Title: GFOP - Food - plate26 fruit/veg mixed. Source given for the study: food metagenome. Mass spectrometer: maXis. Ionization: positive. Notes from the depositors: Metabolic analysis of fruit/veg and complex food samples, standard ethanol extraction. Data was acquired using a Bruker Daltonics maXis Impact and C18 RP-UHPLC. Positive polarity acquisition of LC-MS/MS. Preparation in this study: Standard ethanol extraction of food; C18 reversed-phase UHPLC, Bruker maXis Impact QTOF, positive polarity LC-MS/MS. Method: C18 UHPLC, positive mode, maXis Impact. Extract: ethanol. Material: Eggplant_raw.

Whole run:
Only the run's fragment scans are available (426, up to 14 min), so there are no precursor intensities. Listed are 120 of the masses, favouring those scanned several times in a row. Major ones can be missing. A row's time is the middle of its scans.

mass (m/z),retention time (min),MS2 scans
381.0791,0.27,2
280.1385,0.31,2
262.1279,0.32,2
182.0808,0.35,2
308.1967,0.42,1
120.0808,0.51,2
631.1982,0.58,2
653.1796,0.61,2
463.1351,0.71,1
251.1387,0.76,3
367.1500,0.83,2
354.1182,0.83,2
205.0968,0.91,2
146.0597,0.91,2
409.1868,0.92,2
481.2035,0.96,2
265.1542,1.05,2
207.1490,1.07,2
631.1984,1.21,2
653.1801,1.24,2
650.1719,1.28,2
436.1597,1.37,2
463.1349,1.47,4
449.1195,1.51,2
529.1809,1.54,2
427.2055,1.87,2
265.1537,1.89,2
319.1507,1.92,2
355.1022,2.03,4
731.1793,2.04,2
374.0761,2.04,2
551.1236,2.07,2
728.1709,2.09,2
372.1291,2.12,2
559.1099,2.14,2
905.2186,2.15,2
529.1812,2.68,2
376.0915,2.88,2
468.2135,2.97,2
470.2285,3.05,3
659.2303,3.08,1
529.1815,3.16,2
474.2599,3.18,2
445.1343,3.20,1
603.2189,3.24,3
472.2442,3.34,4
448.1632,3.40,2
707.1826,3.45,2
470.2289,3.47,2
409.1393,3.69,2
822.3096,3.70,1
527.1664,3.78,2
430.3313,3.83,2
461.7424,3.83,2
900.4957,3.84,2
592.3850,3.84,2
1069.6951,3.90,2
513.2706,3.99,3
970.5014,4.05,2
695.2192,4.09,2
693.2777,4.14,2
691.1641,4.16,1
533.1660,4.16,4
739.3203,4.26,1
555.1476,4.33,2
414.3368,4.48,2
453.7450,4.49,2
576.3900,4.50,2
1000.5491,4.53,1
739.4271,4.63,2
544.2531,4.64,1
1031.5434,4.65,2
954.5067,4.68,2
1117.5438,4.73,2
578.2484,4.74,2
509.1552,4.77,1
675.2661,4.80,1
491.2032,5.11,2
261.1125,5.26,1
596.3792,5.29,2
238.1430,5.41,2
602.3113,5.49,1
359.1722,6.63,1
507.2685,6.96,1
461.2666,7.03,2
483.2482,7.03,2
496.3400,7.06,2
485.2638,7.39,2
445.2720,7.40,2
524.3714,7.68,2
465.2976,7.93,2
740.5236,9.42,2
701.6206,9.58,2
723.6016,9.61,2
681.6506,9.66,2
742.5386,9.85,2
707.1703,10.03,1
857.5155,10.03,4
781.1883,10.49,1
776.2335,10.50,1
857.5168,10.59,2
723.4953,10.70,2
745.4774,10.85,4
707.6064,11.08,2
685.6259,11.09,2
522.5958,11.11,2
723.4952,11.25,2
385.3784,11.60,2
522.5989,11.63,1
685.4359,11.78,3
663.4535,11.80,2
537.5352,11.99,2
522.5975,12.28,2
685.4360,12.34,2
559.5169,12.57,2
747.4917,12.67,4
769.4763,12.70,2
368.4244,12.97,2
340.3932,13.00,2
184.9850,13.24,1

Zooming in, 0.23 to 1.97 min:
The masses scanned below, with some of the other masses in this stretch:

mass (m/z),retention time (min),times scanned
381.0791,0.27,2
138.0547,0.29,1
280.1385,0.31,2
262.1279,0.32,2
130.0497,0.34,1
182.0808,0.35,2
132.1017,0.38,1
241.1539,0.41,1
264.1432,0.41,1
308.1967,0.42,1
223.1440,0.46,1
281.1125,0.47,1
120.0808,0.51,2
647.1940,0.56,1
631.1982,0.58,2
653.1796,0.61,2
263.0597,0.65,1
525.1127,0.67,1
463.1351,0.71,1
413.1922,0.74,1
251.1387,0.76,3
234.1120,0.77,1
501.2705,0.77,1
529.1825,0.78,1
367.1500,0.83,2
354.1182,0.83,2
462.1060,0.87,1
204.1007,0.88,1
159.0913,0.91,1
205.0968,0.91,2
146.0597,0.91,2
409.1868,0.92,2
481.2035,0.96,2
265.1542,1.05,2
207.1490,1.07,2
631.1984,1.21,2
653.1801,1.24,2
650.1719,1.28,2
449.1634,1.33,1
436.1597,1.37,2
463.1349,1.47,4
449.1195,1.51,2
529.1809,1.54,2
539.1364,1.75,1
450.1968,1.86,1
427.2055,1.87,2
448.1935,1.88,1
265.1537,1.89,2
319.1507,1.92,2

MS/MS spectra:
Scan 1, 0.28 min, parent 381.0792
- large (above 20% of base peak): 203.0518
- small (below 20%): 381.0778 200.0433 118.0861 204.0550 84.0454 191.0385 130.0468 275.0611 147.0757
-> Tentative formulas, best first: C18H16ClF2N2O3+, score 0.18. By mass alone: 118.0861 C5H12NO2+.

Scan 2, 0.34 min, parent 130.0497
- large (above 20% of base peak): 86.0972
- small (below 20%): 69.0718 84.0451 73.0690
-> Ion formula probably C5H8NO3+. The call may need more than this one scan. Some main peaks are unassigned, so the spectrum may be mixed.

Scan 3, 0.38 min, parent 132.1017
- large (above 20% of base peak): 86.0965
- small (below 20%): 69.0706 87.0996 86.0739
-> Tentatively Leucine, CC(C)CC(N)C(=O)O or a related isomer (C6H13NO2, [M+H]+). Confidence 0.56.
Peak formulas, by exact mass: m/z 69.0706 C5H9+ (loss of CH5NO2) | m/z 86.0965 C5H12N+ (loss of CH2O2)

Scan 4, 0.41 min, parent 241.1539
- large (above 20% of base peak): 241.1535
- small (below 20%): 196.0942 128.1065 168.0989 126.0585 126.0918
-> Ion formula probably C12H21N2O3+.

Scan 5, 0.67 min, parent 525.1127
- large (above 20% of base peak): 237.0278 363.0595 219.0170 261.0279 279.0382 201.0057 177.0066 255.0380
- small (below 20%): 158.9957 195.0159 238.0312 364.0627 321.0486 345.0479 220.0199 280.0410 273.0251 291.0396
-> Losses from the precursor: C6H10O5 to 363.0595, C12H20O10 to 201.0057.

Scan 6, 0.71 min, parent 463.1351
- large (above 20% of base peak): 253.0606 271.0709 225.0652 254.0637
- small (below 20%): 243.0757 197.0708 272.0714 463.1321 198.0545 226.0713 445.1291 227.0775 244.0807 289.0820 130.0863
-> Tentative formulas, best first: C21H23N2O10+, score 0.28.

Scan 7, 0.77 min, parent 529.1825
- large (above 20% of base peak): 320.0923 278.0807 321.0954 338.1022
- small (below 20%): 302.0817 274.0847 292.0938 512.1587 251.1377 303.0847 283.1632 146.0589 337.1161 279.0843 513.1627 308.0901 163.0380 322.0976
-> Tentative formulas, best first: C26H29N2O10+, score 0.26.

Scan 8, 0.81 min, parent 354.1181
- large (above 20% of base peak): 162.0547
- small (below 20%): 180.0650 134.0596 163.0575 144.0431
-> Tentatively Nc1ccc(C=CC(=O)OC2CC(O)(C(=O)O)CC(O)C2O)cc1O or a related isomer (C16H19NO8, [M+H]+). Confidence 0.52.
Ranked candidates for C16H19NO8 [M+H]+: Nc1cc(C=CC(=O)OC2CC(O)(C(=O)O)CC(O)C2O)ccc1O, p=0.28 | Nc1ccc(C=CC(=O)OC2CC(O)(C(=O)O)CC(O)C2O)cc1O, p=0.28 | none of these, p=0.44
Peak formulas, by exact mass: m/z 134.0596 C8H8NO+ | m/z 162.0547 C9H8NO2+ | m/z 180.0650 C9H10NO3+

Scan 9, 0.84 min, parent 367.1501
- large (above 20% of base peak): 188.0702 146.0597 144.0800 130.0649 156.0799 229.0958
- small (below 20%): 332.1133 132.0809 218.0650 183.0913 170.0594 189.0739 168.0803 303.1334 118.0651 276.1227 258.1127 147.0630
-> [M+H]+ of 1-beta-D-Glucopyranosyl-L-tryptophan (C17H22N2O7); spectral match. c1ccc2c(c1)c(CC(N)C(=O)O)cn2C1OC(CO)C(O)C(O)C1O.
Peak formulas, by exact mass: m/z 118.0651 C8H8N+ | m/z 130.0649 C9H8N+ indolylmethyl (quinolinium) | m/z 132.0809 C9H10N+ | m/z 144.0800 C10H10N+ | m/z 146.0597 C9H8NO+ | m/z 156.0799 C11H10N+ | m/z 168.0803 C12H10N+ | m/z 170.0594 C11H8NO+ | m/z 183.0913 C12H11N2+ | m/z 188.0702 C11H10NO2+ | m/z 218.0650 C8H12NO6+ | m/z 229.0958 C13H13N2O2+ | m/z 258.1127 C15H16NO3+ | m/z 276.1227 C15H18NO4+ (loss of C2H5NO3) | m/z 303.1334 C16H19N2O4+ (loss of CH2O2 + H2O) | m/z 332.1133 C17H18NO6+ (loss of H2O + NH3)

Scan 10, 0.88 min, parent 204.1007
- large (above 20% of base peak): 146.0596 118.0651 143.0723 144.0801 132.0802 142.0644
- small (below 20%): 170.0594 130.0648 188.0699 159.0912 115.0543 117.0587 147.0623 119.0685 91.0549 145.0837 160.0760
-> Ion formula probably C12H14NO2+. Confidence 0.84. Class: Indoles and derivatives.
Peak formulas, by exact mass: m/z 91.0549 C7H7+ | m/z 115.0543 C9H7+ (loss of C3H7NO2) | m/z 118.0651 C8H8N+ (loss of C4H6O2) | m/z 130.0648 C9H8N+ (loss of C3H6O2) | m/z 132.0802 C9H10N+ (loss of C3H4O2) | m/z 142.0644 C10H8N+ (loss of C2H6O2) | m/z 143.0723 C10H9N+• | m/z 144.0801 C10H10N+ (loss of C2H4O2) | m/z 146.0596 C9H8NO+ (loss of C3H6O) | m/z 170.0594 C11H8NO+ | m/z 188.0699 C11H10NO2+ (loss of CH4)

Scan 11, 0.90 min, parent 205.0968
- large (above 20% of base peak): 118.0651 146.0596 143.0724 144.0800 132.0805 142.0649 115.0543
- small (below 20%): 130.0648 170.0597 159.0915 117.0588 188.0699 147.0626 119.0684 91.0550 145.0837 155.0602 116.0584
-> C11H12N2O2, seen as [M+H]+. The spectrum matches Tryptophan, c1ccc2[nH]cc(CC(N)C(=O)O)c2c1 (MSI level 2).
Peak formulas, by exact mass: m/z 91.0550 C7H7+ | m/z 115.0543 C9H7+ (loss of C2H6N2O2) | m/z 118.0651 C8H8N+ from *c1c[nH]c2ccccc12 | m/z 130.0648 C9H8N+ indolylmethyl (quinolinium) | m/z 132.0805 C9H10N+ from *Cc1c[nH]c2ccccc12 | m/z 142.0649 C10H8N+ (loss of CH5NO2) | m/z 143.0724 C10H9N+• | m/z 144.0800 C10H10N+ (loss of CH3NO2) | m/z 146.0596 C9H8NO+ (loss of C2H5NO) | m/z 159.0915 C10H11N2+ tryptophan immonium | m/z 170.0597 C11H8NO+ (loss of H2O + NH3) | m/z 188.0699 C11H10NO2+ (loss of NH3)

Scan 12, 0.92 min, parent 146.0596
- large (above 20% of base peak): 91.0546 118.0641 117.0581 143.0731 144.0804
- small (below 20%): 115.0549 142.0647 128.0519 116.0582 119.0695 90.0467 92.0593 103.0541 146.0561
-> Ion formula C9H8NO+; adduct and structure open. May be an in-source fragment. Confidence 1.00.
Peak formulas, by exact mass: m/z 91.0546 C7H7+ (loss of C2HNO) | m/z 103.0541 C8H7+ (loss of HNCO) | m/z 117.0581 C8H7N+• | m/z 118.0641 C8H8N+ (loss of CO)

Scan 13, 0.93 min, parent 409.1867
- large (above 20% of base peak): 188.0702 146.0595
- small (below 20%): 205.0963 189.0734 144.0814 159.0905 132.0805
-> Comes out with scan 11, and together they fit one molecule, C11H12N2O2, as [M+H]+ there and [2M+H]+ here. So this ion is probably C22H25N4O4+.
Peak formulas, by exact mass: m/z 144.0814 C10H10N+ | m/z 146.0595 C9H8NO+ | m/z 188.0702 C11H10NO2+ | m/z 205.0963 C11H13N2O2+

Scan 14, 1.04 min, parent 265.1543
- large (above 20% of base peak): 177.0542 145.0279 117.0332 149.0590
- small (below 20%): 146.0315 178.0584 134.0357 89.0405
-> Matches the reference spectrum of Feruloylputrescine. Formula C14H20N2O3, ion [M+H]+, structure COc1cc(C=CC(=O)NCCCCN)ccc1O.
Peak formulas, by exact mass: m/z 117.0332 C8H5O+ | m/z 145.0279 C9H5O2+ | m/z 149.0590 C9H9O2+ from *C=Cc1ccc(O)c(OC)c1 | m/z 177.0542 C10H9O3+ feruloyl acylium

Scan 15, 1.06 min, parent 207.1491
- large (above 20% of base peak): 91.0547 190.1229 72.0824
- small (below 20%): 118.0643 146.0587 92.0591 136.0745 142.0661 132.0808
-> C12H19N2O+; most likely C12H18N2O as [M+H]+. No structure assigned. Confidence 0.99.
Ranked candidates for C12H18N2O [M+H]+: N-(4-aminobutyl)-2-phenylacetamide, NCCCCNC(=O)Cc1ccccc1 (in silico), p=0.21 | none of these, p=0.79
Peak formulas, by exact mass: m/z 91.0547 C7H7+ | m/z 118.0643 C8H8N+ (loss of C4H11NO) | m/z 136.0745 C8H10NO+ (loss of C4H9N) | m/z 190.1229 C12H16NO+ (loss of NH3)

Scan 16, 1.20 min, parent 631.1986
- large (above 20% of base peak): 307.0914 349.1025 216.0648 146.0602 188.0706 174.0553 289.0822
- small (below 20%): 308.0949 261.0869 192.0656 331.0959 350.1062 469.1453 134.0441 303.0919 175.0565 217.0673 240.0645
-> C26H35N2O16+; most likely C26H34N2O16 as [M+H]+. No structure assigned. Confidence 0.98.
Ranked candidates for C26H34N2O16 [M+H]+: O=C(O)CC(NC(=O)CC1C(=O)N(C2OC(CO)C(OC3OC(CO)C(O)C(O)C3O)C(O)C2O)c2ccccc21)C(=O)O, p=0.10 | O=C(O)CC(NC(=O)Cc1cn(C2OC(CO)C(O)C(O)C2OC2OC(CO)C(O)C(O)C2O)c2cccc(O)c12)C(=O)O (in silico), p=0.03 | none of these, p=0.87
Peak formulas, by exact mass: m/z 134.0441 C4H8NO4+ | m/z 146.0602 C9H8NO+ | m/z 174.0553 C10H8NO2+ | m/z 188.0706 C11H10NO2+ | m/z 192.0656 C10H10NO3+ | m/z 216.0648 C12H10NO3+ | m/z 240.0645 C14H10NO3+ | m/z 261.0869 C13H13N2O4+ | m/z 289.0822 C14H13N2O5+ | m/z 307.0914 C14H15N2O6+ | m/z 349.1025 C16H17N2O7+ | m/z 469.1453 C20H25N2O11+

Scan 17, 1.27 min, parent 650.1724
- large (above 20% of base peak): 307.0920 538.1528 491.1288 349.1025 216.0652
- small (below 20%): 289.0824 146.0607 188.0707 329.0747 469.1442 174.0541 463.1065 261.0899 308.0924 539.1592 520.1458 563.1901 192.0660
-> Tentative formulas, best first: C30H36NO11S2+, score 0.18.

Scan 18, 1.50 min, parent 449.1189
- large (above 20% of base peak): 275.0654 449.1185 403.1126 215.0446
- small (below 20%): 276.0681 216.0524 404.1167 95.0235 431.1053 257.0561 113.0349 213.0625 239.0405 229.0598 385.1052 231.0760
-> Losses from the precursor: CH2O2 to 403.1126. By mass alone: 95.0235 C4H3N2O+.

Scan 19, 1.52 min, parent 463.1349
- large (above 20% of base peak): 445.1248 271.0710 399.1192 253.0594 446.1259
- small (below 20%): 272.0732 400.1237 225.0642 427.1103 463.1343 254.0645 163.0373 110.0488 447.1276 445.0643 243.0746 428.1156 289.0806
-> Tentative formulas, best first: C21H23N2O10+, score 0.68. If right, neutral C21H22N2O10, [M+H]+. If C21H23N2O10+: assigned product ions: 445.1248 C21H21N2O9+, 427.1103 C21H19N2O8+, 399.1192 C20H19N2O7+, 271.0710 C14H11N2O4+, 253.0594 C14H9N2O3+, 225.0642 C13H9N2O2+. Losses from the precursor: H2O to 445.1248, CH2O2 + H2O to 399.1192.

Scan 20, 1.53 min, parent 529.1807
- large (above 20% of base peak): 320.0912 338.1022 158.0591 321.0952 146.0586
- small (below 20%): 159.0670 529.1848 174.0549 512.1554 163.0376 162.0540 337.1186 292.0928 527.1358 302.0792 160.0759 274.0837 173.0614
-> Tentative formulas, best first: C18H33N4O12S+, score 0.14. Losses from the precursor: NH3 to 512.1554.

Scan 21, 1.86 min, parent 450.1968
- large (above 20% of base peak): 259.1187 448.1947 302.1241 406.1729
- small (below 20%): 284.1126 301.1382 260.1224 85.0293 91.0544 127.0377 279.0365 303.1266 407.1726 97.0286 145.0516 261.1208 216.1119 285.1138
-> By mass alone: 97.0286 C5H5O2+, 91.0544 C7H7+, 85.0293 C4H5O2+.

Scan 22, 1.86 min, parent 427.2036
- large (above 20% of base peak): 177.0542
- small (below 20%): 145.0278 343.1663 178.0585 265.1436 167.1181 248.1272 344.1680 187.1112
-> No annotation.

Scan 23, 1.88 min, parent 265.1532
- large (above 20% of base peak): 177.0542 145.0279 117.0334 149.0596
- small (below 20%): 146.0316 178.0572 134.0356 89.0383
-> Feruloylputrescine, C14H20N2O3, [M+H]+, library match (level 2). SMILES c1(OC)cc(C=CC(=O)NCCCCN)ccc1O Stereochemistry is not determined.
Peak formulas, by exact mass: m/z 89.0383 C7H5+ | m/z 117.0334 C8H5O+ | m/z 145.0279 C9H5O2+ | m/z 149.0596 C9H9O2+ from *C=Cc1ccc(O)c(OC)c1 | m/z 177.0542 C10H9O3+ feruloyl acylium

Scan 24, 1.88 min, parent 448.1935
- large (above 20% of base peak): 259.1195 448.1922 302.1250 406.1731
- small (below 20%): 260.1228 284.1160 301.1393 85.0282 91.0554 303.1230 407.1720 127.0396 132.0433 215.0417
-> Tentatively NC1=NC2NCC(CNc3ccc(C(=O)NC(CCC(=O)O)C(=O)O)cc3)NC2C(=O)N1 (C19H25N7O6, [M+H]+). Confidence 0.59.
Ranked candidates for C19H25N7O6 [M+H]+: NC1=NC2NCC(CNc3ccc(C(=O)NC(CCC(=O)O)C(=O)O)cc3)NC2C(=O)N1, p=0.59 | none of these, p=0.41
Peak formulas, by exact mass: m/z 85.0282 C4H5O2+ | m/z 127.0396 C6H7O3+ | m/z 259.1195 C13H15N4O2+ | m/z 284.1160 C16H16N2O3+• | m/z 302.1250 C14H16N5O3+ | m/z 406.1731 C18H24N5O6+ (loss of CH2N2) | m/z 448.1922 C19H26N7O6+ (precursor)

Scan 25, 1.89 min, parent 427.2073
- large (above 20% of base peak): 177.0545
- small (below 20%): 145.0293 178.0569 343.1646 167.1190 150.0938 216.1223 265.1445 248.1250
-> C20H31N2O8+; most likely C20H30N2O8 as [M+H]+. No structure assigned. Confidence 0.95.
Ranked candidates for C20H30N2O8 [M+H]+: COc1cc(C=CC(=O)NCCCCNCC(=O)C(O)C(O)C(O)CO)ccc1O (in silico), p=0.21 | none of these, p=0.79
Peak formulas, by exact mass: m/z 177.0545 C10H9O3+ | m/z 343.1646 C19H23N2O4+

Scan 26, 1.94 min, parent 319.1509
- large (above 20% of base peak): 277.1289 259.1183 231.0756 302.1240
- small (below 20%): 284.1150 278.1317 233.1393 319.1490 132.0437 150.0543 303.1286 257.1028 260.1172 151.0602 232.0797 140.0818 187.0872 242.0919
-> Ion formula probably C14H19N6O3+. This scan alone may not settle the call. Confidence 0.75.
Peak formulas, by exact mass: m/z 132.0437 C8H6NO+ | m/z 150.0543 C8H8NO2+ | m/z 151.0602 C6H7N4O+ | m/z 231.0756 C12H11N2O3+ (loss of C2H8N4) | m/z 233.1393 C12H17N4O+ (loss of C2H2N2O2) | m/z 257.1028 C13H13N4O2+ (loss of CH6N2O) | m/z 259.1183 C13H15N4O2+ (loss of CH4N2O) | m/z 277.1289 C13H17N4O3+ (loss of CH2N2) | m/z 284.1150 C14H14N5O2+ (loss of H2O + NH3) | m/z 302.1240 C14H16N5O3+ (loss of NH3) | m/z 319.1490 C14H19N6O3+ (precursor)

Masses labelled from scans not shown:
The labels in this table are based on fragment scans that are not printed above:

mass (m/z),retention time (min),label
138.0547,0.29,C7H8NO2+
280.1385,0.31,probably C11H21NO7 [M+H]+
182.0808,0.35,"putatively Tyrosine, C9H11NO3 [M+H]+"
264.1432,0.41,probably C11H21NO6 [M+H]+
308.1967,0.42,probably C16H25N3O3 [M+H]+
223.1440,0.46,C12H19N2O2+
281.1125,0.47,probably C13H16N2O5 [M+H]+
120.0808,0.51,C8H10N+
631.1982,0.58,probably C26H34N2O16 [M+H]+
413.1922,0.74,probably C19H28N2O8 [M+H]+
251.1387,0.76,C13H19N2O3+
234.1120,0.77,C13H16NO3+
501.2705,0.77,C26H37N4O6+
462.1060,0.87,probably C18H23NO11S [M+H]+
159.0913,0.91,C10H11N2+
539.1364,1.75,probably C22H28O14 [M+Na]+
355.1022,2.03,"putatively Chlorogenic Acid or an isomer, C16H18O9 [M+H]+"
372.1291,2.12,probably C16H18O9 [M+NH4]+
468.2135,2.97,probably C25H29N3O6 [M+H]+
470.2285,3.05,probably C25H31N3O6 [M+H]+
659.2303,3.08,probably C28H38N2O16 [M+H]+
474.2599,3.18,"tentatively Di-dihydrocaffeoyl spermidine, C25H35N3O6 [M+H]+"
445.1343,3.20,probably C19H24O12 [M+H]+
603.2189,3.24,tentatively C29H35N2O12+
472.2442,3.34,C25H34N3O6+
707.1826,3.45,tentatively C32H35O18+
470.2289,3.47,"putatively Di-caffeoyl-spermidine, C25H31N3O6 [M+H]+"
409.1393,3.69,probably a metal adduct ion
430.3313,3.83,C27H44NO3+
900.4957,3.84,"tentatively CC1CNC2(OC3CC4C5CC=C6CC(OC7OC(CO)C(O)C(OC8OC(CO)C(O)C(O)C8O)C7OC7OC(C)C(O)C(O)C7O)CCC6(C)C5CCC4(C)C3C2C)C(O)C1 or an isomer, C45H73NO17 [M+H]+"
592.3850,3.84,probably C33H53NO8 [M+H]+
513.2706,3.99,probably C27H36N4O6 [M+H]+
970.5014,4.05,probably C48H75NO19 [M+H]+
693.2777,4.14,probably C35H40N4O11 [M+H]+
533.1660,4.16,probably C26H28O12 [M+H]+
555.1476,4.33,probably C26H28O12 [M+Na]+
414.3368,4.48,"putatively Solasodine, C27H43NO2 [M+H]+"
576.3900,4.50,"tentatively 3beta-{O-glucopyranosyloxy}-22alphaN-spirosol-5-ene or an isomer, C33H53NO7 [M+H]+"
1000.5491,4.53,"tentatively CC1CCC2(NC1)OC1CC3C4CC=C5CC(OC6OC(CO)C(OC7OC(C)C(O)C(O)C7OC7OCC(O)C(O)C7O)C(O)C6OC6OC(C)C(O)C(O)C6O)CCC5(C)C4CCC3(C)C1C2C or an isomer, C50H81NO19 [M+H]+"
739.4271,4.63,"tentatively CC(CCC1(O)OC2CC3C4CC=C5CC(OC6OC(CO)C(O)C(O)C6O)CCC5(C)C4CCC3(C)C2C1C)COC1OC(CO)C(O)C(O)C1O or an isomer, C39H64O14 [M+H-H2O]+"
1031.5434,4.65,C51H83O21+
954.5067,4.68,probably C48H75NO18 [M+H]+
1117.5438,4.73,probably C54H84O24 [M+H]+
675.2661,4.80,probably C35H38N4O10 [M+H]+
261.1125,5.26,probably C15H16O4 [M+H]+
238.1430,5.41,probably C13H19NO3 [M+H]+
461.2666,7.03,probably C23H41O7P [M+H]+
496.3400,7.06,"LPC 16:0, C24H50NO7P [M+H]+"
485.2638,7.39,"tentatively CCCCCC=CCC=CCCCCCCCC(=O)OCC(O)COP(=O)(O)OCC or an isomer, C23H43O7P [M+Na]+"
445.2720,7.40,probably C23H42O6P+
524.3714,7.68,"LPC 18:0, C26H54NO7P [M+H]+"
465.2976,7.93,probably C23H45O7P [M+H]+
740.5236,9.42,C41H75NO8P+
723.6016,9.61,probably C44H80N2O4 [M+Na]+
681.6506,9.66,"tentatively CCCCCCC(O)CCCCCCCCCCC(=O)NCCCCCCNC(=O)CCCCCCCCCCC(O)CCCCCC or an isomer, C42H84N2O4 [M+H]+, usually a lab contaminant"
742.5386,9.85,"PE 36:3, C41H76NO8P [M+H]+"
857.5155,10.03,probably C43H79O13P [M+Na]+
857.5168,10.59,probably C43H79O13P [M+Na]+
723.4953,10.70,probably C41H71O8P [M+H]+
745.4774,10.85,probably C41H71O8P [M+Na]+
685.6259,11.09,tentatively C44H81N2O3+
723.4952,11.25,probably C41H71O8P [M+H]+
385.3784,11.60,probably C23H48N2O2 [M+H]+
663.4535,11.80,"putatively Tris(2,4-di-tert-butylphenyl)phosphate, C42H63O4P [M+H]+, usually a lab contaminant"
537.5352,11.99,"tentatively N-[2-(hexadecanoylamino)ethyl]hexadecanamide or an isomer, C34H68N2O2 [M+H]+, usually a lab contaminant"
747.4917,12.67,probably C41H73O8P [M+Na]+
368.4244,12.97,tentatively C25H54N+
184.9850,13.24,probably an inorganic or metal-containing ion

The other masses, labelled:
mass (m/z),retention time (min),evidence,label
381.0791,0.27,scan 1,no label
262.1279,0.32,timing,probably [M+H-H2O]+ of the molecule that gives 280.1385 (C11H21NO7)
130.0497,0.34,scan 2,tentatively C5H8NO3+ (the spectrum may be mixed)
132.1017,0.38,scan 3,"tentatively Leucine or an isomer, C6H13NO2 [M+H]+"
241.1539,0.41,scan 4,tentatively C12H21N2O3+
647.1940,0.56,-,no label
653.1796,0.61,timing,probably [M+Na]+ of the molecule that gives 631.1982 (C26H34N2O16)
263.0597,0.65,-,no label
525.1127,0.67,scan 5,no label
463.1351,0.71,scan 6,no label
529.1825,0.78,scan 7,no label
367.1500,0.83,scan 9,"putatively 1-beta-D-Glucopyranosyl-L-tryptophan, C17H22N2O7 [M+H]+"
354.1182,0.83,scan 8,"tentatively Nc1ccc(C=CC(=O)OC2CC(O)(C(=O)O)CC(O)C2O)cc1O or an isomer, C16H19NO8 [M+H]+"
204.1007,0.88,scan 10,tentatively C12H14NO2+
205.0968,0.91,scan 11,"putatively Tryptophan, C11H12N2O2 [M+H]+"
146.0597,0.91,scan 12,C9H8NO+
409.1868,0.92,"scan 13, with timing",probably [2M+H]+ of the molecule that gives 205.0968 (putatively Tryptophan)
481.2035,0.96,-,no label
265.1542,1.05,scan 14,"putatively Feruloylputrescine, C14H20N2O3 [M+H]+"
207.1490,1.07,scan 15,probably C12H18N2O [M+H]+
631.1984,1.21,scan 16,probably C26H34N2O16 [M+H]+
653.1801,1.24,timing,probably [M+Na]+ of the molecule that gives 631.1984 (C26H34N2O16)
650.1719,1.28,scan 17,no label
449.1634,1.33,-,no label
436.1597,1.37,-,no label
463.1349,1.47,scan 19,no label
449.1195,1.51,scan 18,no label
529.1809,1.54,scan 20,no label
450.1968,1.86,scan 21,no label
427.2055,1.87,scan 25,probably C20H30N2O8 [M+H]+
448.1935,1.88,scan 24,"tentatively NC1=NC2NCC(CNc3ccc(C(=O)NC(CCC(=O)O)C(=O)O)cc3)NC2C(=O)N1, C19H25N7O6 [M+H]+"
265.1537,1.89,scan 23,"putatively Feruloylputrescine, C14H20N2O3 [M+H]+"
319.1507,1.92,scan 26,tentatively C14H19N6O3+
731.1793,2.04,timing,probably [2M+Na]+ of the molecule that gives 355.1022 (putatively Chlorogenic Acid or an isomer)
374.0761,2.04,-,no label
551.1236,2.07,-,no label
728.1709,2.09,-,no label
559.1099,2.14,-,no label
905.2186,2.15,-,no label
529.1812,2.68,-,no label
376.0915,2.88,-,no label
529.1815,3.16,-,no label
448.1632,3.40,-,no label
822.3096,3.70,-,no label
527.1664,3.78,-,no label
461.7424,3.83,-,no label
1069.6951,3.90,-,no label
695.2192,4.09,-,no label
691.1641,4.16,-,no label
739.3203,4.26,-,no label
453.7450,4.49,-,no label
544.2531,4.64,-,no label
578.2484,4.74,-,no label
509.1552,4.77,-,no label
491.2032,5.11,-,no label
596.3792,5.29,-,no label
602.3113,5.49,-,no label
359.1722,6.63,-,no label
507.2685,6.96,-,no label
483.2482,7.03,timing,probably [M+Na]+ of the molecule that gives 461.2666 (C23H41O7P)
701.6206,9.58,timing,probably [M+H]+ of the molecule that gives 723.6016 (C44H80N2O4)
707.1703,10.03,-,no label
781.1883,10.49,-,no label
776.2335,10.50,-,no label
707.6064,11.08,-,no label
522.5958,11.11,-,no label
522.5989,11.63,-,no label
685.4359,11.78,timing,"probably [M+Na]+ of the molecule that gives 663.4535 (putatively Tris(2,4-di-tert-butylphenyl)phosphate), usually a lab contaminant"
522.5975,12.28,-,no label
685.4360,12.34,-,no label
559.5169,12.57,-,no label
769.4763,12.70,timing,probably [M+2Na-H]+ of the molecule that gives 747.4917 (C41H73O8P)
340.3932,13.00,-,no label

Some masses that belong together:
- At 0.31 min, 2 masses probably come from one molecule, C11H21NO7: 280.1385 [M+H]+ and 262.1279 [M+H-H2O]+.
- At 0.58 min, 2 masses probably come from one molecule, C26H34N2O16: 631.1982 [M+H]+ and 653.1796 [M+Na]+.
- At 0.91 min, 2 masses probably come from one molecule, putatively Tryptophan (C11H12N2O2): 205.0968 [M+H]+ and 409.1868 [2M+H]+.
- At 1.21 min, 2 masses probably come from one molecule, C26H34N2O16: 631.1984 [M+H]+ and 653.1801 [M+Na]+.
- At 2.03 min, 2 masses probably come from one molecule, putatively Chlorogenic Acid or an isomer (C16H18O9): 355.1022 [M+H]+ and 731.1793 [2M+Na]+.
- At 7.03 min, 2 masses probably come from one molecule, C23H41O7P: 461.2666 [M+H]+ and 483.2482 [M+Na]+.
- At 9.61 min, 2 masses probably come from one molecule, C44H80N2O4: 723.6016 [M+Na]+ and 701.6206 [M+H]+.
- At 11.80 min, 2 masses probably come from one molecule, putatively Tris(2,4-di-tert-butylphenyl)phosphate (C42H63O4P), usually a lab contaminant: 663.4535 [M+H]+ and 685.4359 [M+Na]+.
- At 12.67 min, 2 masses probably come from one molecule, C41H73O8P: 747.4917 [M+Na]+ and 769.4763 [M+2Na-H]+.